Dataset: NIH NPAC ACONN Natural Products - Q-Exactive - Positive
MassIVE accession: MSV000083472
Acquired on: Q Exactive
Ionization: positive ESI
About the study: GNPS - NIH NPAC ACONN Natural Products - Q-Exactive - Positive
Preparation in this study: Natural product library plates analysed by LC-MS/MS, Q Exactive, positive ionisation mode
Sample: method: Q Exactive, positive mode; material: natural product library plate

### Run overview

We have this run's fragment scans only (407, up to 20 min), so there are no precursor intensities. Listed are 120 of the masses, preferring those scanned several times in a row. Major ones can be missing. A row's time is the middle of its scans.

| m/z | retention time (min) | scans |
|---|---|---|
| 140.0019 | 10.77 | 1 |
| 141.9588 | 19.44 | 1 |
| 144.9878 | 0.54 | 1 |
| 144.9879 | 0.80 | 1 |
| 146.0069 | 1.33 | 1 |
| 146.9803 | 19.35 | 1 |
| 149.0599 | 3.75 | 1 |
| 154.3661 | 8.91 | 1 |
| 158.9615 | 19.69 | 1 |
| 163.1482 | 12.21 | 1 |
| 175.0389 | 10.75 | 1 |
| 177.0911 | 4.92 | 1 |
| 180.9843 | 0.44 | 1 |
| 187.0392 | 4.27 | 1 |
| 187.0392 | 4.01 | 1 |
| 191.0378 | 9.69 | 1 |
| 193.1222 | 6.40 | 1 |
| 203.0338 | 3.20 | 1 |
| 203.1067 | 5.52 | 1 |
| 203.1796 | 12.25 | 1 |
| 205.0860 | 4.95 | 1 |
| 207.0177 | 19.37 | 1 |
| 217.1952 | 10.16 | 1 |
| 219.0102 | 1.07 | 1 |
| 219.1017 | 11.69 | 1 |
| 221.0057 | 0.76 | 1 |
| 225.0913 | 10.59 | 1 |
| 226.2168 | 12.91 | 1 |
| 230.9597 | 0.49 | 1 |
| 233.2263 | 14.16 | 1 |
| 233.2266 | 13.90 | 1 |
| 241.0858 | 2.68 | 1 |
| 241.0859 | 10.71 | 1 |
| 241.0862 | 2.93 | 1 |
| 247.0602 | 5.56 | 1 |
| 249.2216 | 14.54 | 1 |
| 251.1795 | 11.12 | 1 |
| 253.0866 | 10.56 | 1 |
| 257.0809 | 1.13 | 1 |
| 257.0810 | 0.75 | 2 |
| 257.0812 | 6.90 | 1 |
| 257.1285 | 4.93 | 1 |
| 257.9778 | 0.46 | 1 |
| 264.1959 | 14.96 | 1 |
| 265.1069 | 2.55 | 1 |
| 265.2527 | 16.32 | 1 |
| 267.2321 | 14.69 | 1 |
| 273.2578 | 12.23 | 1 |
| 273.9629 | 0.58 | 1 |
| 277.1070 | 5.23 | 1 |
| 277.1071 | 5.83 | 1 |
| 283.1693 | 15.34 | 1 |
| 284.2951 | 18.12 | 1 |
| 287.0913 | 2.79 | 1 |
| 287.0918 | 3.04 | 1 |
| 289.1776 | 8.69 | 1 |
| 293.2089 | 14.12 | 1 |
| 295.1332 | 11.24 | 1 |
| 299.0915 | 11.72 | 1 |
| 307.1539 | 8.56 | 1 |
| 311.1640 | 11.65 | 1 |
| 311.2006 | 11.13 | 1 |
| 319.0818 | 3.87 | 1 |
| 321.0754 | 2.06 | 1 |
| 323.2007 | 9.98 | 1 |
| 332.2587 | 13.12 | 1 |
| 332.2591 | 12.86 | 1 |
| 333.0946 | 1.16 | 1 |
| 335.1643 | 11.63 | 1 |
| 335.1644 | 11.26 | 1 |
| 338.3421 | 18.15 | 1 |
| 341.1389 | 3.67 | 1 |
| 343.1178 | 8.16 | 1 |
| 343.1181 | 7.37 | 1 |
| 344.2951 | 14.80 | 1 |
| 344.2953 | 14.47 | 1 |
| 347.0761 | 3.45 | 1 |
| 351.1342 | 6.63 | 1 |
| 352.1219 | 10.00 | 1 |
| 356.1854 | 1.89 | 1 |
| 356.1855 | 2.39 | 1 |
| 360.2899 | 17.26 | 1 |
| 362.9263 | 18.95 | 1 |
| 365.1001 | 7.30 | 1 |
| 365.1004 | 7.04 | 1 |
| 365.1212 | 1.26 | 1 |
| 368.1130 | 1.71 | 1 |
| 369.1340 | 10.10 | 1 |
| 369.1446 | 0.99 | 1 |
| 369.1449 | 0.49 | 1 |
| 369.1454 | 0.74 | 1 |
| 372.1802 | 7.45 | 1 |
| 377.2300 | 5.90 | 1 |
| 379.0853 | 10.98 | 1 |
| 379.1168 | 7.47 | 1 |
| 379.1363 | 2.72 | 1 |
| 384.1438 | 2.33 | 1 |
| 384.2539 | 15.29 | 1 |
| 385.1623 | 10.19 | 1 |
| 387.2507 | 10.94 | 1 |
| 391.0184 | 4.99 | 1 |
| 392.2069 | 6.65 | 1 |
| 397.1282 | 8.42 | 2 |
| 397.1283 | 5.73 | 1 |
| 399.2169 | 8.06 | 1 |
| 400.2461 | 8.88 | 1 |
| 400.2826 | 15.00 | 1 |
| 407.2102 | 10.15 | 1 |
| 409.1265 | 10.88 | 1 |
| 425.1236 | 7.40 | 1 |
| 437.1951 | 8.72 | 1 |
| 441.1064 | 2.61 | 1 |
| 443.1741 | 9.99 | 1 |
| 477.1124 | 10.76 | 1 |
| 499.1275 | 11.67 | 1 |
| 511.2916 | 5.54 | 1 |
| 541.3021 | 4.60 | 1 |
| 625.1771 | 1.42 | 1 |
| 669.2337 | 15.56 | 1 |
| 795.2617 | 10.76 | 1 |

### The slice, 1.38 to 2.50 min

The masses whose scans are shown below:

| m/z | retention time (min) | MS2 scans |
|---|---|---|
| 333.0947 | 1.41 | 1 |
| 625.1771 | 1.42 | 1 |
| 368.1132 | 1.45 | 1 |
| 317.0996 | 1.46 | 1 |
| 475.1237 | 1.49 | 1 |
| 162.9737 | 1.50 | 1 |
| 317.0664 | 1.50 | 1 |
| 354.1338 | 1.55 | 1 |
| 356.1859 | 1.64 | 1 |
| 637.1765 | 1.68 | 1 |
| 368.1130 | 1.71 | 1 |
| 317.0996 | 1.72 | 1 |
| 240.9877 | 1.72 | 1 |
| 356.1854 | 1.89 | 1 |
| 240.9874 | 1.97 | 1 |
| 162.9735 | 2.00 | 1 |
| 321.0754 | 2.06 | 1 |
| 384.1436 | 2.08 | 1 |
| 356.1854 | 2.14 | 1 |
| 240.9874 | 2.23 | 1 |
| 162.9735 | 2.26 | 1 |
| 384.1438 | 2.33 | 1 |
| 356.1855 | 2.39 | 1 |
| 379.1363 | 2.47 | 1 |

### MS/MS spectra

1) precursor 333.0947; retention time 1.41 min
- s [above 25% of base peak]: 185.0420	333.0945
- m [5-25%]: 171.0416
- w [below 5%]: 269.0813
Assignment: [M+Na]+ of C15H18O7; a weak lead is 1-O-trans-cinnamoyl-beta-D-glucopyranose, O=C(C=Cc1ccccc1)OC1OC(CO)C(O)C(O)C1O or something close to it. Confidence 0.57.
Peak assignments:
- 171.0416 = C9H8NaO2+
- 185.0420 = C6H10NaO5+
- 333.0945 = C15H18NaO7+ (precursor)

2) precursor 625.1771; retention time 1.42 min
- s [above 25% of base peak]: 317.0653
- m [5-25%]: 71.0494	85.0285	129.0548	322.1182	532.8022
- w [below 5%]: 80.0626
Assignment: Ion formula C28H33O16+; adduct and structure open. Confidence 1.00. Likely class: Flavonoids.
Peak assignments:
- 71.0494 = C4H7O+
- 85.0285 = C4H5O2+
- 129.0548 = C6H9O3+
- 317.0653 = C16H13O7+

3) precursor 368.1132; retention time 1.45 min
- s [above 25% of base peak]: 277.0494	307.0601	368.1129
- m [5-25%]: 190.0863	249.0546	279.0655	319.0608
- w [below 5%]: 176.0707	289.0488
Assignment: Neutral formula C20H17NO6 ([M+H]+); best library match Bicuculline, SMILES CN1CCc2cc3c(cc2C1C1OC(=O)c2c1ccc1c2OCO1)OCO3. Compound class: Alkaloids and derivatives > Phthalide isoquinolines.
Peak assignments:
- 176.0707 = C10H10NO2+
- 190.0863 = C11H12NO2+ (*C1c2cc3c(cc2CCN1C)OCO3)
- 249.0546 = C16H9O3+
- 277.0494 = C17H9O4+
- 279.0655 = C17H11O4+
- 307.0601 = C18H11O5+
- 319.0608 = C19H11O5+
- 368.1129 = C20H18NO6+ (precursor)

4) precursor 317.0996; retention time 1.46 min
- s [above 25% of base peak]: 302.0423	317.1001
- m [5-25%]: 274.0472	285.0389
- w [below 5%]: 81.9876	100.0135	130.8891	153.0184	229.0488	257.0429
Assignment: Tentative composition C15H18NaO6+. Another ion of the same compound would help confirm this.

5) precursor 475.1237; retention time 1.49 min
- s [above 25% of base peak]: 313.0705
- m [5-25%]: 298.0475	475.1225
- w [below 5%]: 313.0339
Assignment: Ion formula C23H23O11+; adduct and structure open. Confidence 0.98.
Peak assignments:
- 298.0475 = C16H10O6+•
- 313.0339 = C16H9O7+
- 313.0705 = C17H13O6+
- 475.1225 = C23H23O11+ (precursor)

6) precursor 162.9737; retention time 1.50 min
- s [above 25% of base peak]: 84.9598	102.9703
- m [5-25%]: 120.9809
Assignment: Likely inorganic or metal-containing ion. Confidence 0.80.

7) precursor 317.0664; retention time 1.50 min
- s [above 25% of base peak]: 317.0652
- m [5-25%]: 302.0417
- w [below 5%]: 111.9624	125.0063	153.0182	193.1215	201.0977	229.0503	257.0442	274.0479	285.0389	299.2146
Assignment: Level 2: Isorhamnetin | C16H12O7 | [M+H]+ | COc1cc(-c2oc3cc(O)cc(O)c3c(=O)c2O)ccc1O The isomer Tamarixetin (COc1ccc(-c2oc3cc(O)cc(O)c3c(=O)c2O)cc1O) fits about as well. Belongs to Phenylpropanoids and polyketides > Flavonoids.
Peak assignments:
- 153.0182 = C7H5O4+
- 229.0503 = C13H9O4+
- 257.0442 = C14H9O5+
- 274.0479 = C14H10O6+•
- 285.0389 = C15H9O6+
- 302.0417 = C15H10O7+•
- 317.0652 = C16H13O7+ (precursor)

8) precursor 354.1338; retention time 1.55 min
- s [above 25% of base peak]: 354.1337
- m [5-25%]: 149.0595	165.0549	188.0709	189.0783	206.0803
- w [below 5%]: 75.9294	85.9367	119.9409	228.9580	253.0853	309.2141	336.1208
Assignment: Protopine, C20H19NO5, [M+H]+, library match (level 2). SMILES c12c(ccc3c1OCO3)CC(=O)c1cc3c(cc1CCN(C)C2)OCO3. Class: Alkaloids and derivatives > Protopine alkaloids.
Peak assignments:
- 149.0595 = C9H9O2+
- 165.0549 = C9H9O3+
- 188.0709 = C11H10NO2+
- 189.0783 = C11H11NO2+•
- 206.0803 = C11H12NO3+
- 354.1337 = C20H20NO5+ (precursor)

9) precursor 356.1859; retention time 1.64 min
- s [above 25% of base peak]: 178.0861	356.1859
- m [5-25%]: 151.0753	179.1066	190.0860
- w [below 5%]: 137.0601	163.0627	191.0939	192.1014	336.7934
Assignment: Ion formula C21H26NO4+; adduct and structure open. Confidence 1.00. Likely class: Protoberberine alkaloids and derivatives.
Peak assignments:
- 137.0601 = C8H9O2+
- 151.0753 = C9H11O2+
- 178.0861 = C10H12NO2+
- 179.1066 = C11H15O2+
- 190.0860 = C11H12NO2+
- 192.1014 = C11H14NO2+
- 356.1859 = C21H26NO4+ (precursor)

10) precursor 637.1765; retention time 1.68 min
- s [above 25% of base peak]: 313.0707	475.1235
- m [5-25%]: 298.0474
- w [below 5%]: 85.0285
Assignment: [M+H]+ of C29H32O16; a weak lead is Germanasim E, COc1c2c(cc3occ(-c4ccc(OC5OC(COC6OC(CO)C(O)C(O)C6O)C(O)C(O)C5O)cc4)c(=O)c13)OCO2 or something close to it. Confidence 0.53. Likely class: Isoflavonoids.
Peak assignments:
- 85.0285 = C4H5O2+
- 298.0474 = C16H10O6+•
- 313.0707 = C17H13O6+
- 475.1235 = C23H23O11+

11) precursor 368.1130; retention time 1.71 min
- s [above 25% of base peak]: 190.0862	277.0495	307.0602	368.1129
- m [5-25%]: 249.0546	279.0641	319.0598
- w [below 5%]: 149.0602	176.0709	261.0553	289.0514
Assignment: Neutral formula C20H17NO6 ([M+H]+); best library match Bicuculline, SMILES CN1CCc2cc3c(cc2C1C1OC(=O)c2c1ccc1c2OCO1)OCO3. Class: Alkaloids and derivatives > Phthalide isoquinolines.
Peak assignments:
- 149.0602 = C9H9O2+
- 176.0709 = C10H10NO2+
- 190.0862 = C11H12NO2+ (*C1c2cc3c(cc2CCN1C)OCO3)
- 249.0546 = C16H9O3+
- 261.0553 = C17H9O3+
- 277.0495 = C17H9O4+
- 307.0602 = C18H11O5+
- 319.0598 = C19H11O5+
- 368.1129 = C20H18NO6+ (precursor)

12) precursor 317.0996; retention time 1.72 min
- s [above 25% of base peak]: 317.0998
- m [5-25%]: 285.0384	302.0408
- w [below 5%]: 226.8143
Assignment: Tentative composition C15H18NaO6+. Another ion of the same compound would help confirm this.

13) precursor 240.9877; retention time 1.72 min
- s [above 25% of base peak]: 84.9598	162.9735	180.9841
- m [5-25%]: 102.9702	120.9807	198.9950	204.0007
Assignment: Likely inorganic or metal-containing ion. This scan alone may not settle the call. Confidence 0.78.

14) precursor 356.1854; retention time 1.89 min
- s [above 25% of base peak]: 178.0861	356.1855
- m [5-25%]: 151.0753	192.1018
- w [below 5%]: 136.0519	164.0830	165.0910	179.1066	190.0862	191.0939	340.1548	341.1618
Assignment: Ion formula C21H26NO4+; adduct and structure open. Confidence 1.00. Likely class: Protoberberine alkaloids and derivatives.
Peak assignments:
- 151.0753 = C9H11O2+
- 165.0910 = C10H13O2+
- 178.0861 = C10H12NO2+
- 179.1066 = C11H15O2+
- 190.0862 = C11H12NO2+
- 191.0939 = C11H13NO2+•
- 192.1018 = C11H14NO2+
- 340.1548 = C20H22NO4+
- 356.1855 = C21H26NO4+ (precursor)

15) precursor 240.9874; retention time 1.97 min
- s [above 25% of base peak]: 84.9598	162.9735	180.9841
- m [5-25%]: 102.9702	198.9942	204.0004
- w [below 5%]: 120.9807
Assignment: Likely inorganic or metal-containing ion. Confidence 0.80.

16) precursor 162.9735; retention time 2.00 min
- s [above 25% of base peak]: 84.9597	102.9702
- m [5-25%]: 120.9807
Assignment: Likely inorganic or metal-containing ion. Confidence 0.80.

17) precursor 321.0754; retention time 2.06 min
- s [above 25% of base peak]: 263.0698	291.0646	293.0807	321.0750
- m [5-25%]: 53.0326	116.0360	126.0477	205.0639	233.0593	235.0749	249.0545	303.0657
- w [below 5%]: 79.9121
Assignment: Ion formula C19H13O5+; adduct and structure open. Confidence 1.00.
Peak assignments:
- 205.0639 = C15H9O+
- 233.0593 = C16H9O2+
- 235.0749 = C16H11O2+
- 249.0545 = C16H9O3+
- 263.0698 = C17H11O3+
- 291.0646 = C18H11O4+
- 293.0807 = C18H13O4+
- 303.0657 = C19H11O4+
- 321.0750 = C19H13O5+ (precursor)
Possible structures for C19H14O6 [M+H-H2O]+ (probability):
- 0.06 [4,5-bis(1,3-benzodioxol-5-yl)furan-2-yl]methanol, OCc1cc(-c2ccc3c(c2)OCO3)c(-c2ccc3c(c2)OCO3)o1
- 0.04 O=C1OCC(c2ccc3c(c2)OCO3)C1=Cc1ccc2c(c1)OCO2
- 0.03 OCc1cc2cc3c(cc2c(-c2ccc4ooc4c2)c1CO)OCO3 (in silico)
- 0.87 not listed

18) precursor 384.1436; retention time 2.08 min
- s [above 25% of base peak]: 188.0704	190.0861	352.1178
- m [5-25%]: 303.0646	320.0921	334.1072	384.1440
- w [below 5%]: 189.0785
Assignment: Neutral formula C21H21NO6 ([M+H]+); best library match Rhoeadine, SMILES COC1OC2c3cc4c(cc3CCN(C)C2c2ccc3c(c21)OCO3)OCO4. Class: Alkaloids and derivatives > Rhoeadine alkaloids.
Peak assignments:
- 188.0704 = C11H10NO2+
- 190.0861 = C11H12NO2+
- 303.0646 = C19H11O4+
- 320.0921 = C19H14NO4+
- 334.1072 = C20H16NO4+
- 352.1178 = C20H18NO5+
- 384.1440 = C21H22NO6+ (precursor)

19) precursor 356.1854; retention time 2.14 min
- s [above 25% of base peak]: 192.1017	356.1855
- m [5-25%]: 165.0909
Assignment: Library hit: Tetrahydropalmatine; C21H25NO4; [M+H]+; c1c(OC)c(OC)cc2c1C1Cc3ccc(OC)c(OC)c3CN1CC2. Belongs to Alkaloids and derivatives / Protoberberine alkaloids and derivatives.
Peak assignments:
- 165.0909 = C10H13O2+
- 192.1017 = C11H14NO2+
- 356.1855 = C21H26NO4+ (precursor)

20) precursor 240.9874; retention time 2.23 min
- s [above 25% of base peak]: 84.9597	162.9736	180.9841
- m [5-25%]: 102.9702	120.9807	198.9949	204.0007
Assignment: Likely inorganic or metal-containing ion. This scan alone may not settle the call. Confidence 0.78.

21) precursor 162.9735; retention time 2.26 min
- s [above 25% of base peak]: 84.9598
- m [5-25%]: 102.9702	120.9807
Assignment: Likely inorganic or metal-containing ion. Confidence 0.80.

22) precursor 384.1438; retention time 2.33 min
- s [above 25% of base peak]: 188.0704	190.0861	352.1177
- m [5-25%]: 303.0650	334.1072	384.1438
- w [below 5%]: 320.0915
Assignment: Rhoeadine, C21H21NO6, [M+H]+, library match (level 2). SMILES COC1OC2c3cc4c(cc3CCN(C)C2c2ccc3c(c21)OCO3)OCO4. Class: Alkaloids and derivatives / Rhoeadine alkaloids.
Peak assignments:
- 188.0704 = C11H10NO2+
- 190.0861 = C11H12NO2+
- 303.0650 = C19H11O4+
- 320.0915 = C19H14NO4+
- 334.1072 = C20H16NO4+
- 352.1177 = C20H18NO5+
- 384.1438 = C21H22NO6+ (precursor)

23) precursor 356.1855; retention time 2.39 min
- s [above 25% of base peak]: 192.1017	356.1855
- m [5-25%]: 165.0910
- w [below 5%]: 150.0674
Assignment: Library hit: Tetrahydropalmatine; C21H25NO4; [M+H]+; COc1cc2c(cc1OC)C1Cc3ccc(OC)c(OC)c3CN1CC2. Belongs to Alkaloids and derivatives > Protoberberine alkaloids and derivatives.
Peak assignments:
- 165.0910 = C10H13O2+
- 192.1017 = C11H14NO2+
- 356.1855 = C21H26NO4+ (precursor)

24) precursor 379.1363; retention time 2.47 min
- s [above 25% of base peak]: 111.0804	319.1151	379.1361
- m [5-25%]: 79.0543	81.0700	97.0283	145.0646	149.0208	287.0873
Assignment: [M+Na]+ of C17H24O8, probably COC(C=CC(OC(C)=O)C(C)OC(C)=O)C(O)C1CC=CC(=O)O1. Confidence 0.84. Likely class: Carboxylic acids and derivatives.
Peak assignments:
- 79.0543 = C6H7+
- 81.0700 = C6H9+
- 97.0283 = C5H5O2+ (*C1CC=CC(=O)O1)
- 111.0804 = C7H11O+
- 145.0646 = C10H9O+
- 149.0208 = C6H6NaO3+
- 319.1151 = C15H20NaO6+
- 379.1361 = C17H24NaO8+ (precursor)
Possible structures for C17H24O8 [M+Na]+ (probability):
- 0.84 COC(C=CC(OC(C)=O)C(C)OC(C)=O)C(O)C1CC=CC(=O)O1
- 0.16 not listed

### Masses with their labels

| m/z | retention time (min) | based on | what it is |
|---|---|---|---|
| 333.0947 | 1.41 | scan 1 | tentatively 1-O-trans-cinnamoyl-beta-D-glucopyranose or an isomer, C15H18O7 [M+Na]+ |
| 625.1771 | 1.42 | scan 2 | C28H33O16+ |
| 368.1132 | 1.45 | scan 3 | putatively Bicuculline, C20H17NO6 [M+H]+ |
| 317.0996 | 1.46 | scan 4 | tentatively C15H18NaO6+ |
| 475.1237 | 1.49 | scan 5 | C23H23O11+ |
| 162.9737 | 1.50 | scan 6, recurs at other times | probably an inorganic or metal-containing ion (perhaps background, or a peak's tail) |
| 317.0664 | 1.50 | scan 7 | putatively Isorhamnetin or an isomer, C16H12O7 [M+H]+ |
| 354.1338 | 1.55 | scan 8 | putatively Protopine, C20H19NO5 [M+H]+ |
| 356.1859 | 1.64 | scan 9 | C21H26NO4+ |
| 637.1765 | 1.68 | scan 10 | tentatively Germanasim E or an isomer, C29H32O16 [M+H]+ |
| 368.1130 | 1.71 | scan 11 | putatively Bicuculline, C20H17NO6 [M+H]+ |
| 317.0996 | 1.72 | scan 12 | tentatively C15H18NaO6+ |
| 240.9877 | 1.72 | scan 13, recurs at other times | probably an inorganic or metal-containing ion (perhaps background, or a peak's tail) |
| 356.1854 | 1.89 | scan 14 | C21H26NO4+ |
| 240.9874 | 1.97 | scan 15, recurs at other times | probably an inorganic or metal-containing ion (perhaps background, or a peak's tail) |
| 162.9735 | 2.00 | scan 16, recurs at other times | probably an inorganic or metal-containing ion (perhaps background, or a peak's tail) |
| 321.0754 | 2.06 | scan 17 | C19H13O5+ |
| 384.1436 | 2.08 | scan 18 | putatively Rhoeadine, C21H21NO6 [M+H]+ |
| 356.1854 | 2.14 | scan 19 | putatively Tetrahydropalmatine, C21H25NO4 [M+H]+ |
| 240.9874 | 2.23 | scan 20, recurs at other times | probably an inorganic or metal-containing ion (perhaps background, or a peak's tail) |
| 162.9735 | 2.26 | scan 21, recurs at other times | probably an inorganic or metal-containing ion (perhaps background, or a peak's tail) |
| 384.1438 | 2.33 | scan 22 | putatively Rhoeadine, C21H21NO6 [M+H]+ |
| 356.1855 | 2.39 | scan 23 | putatively Tetrahydropalmatine, C21H25NO4 [M+H]+ |
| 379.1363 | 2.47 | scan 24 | likely COC(C=CC(OC(C)=O)C(C)OC(C)=O)C(O)C1CC=CC(=O)O1, C17H24O8 [M+Na]+ |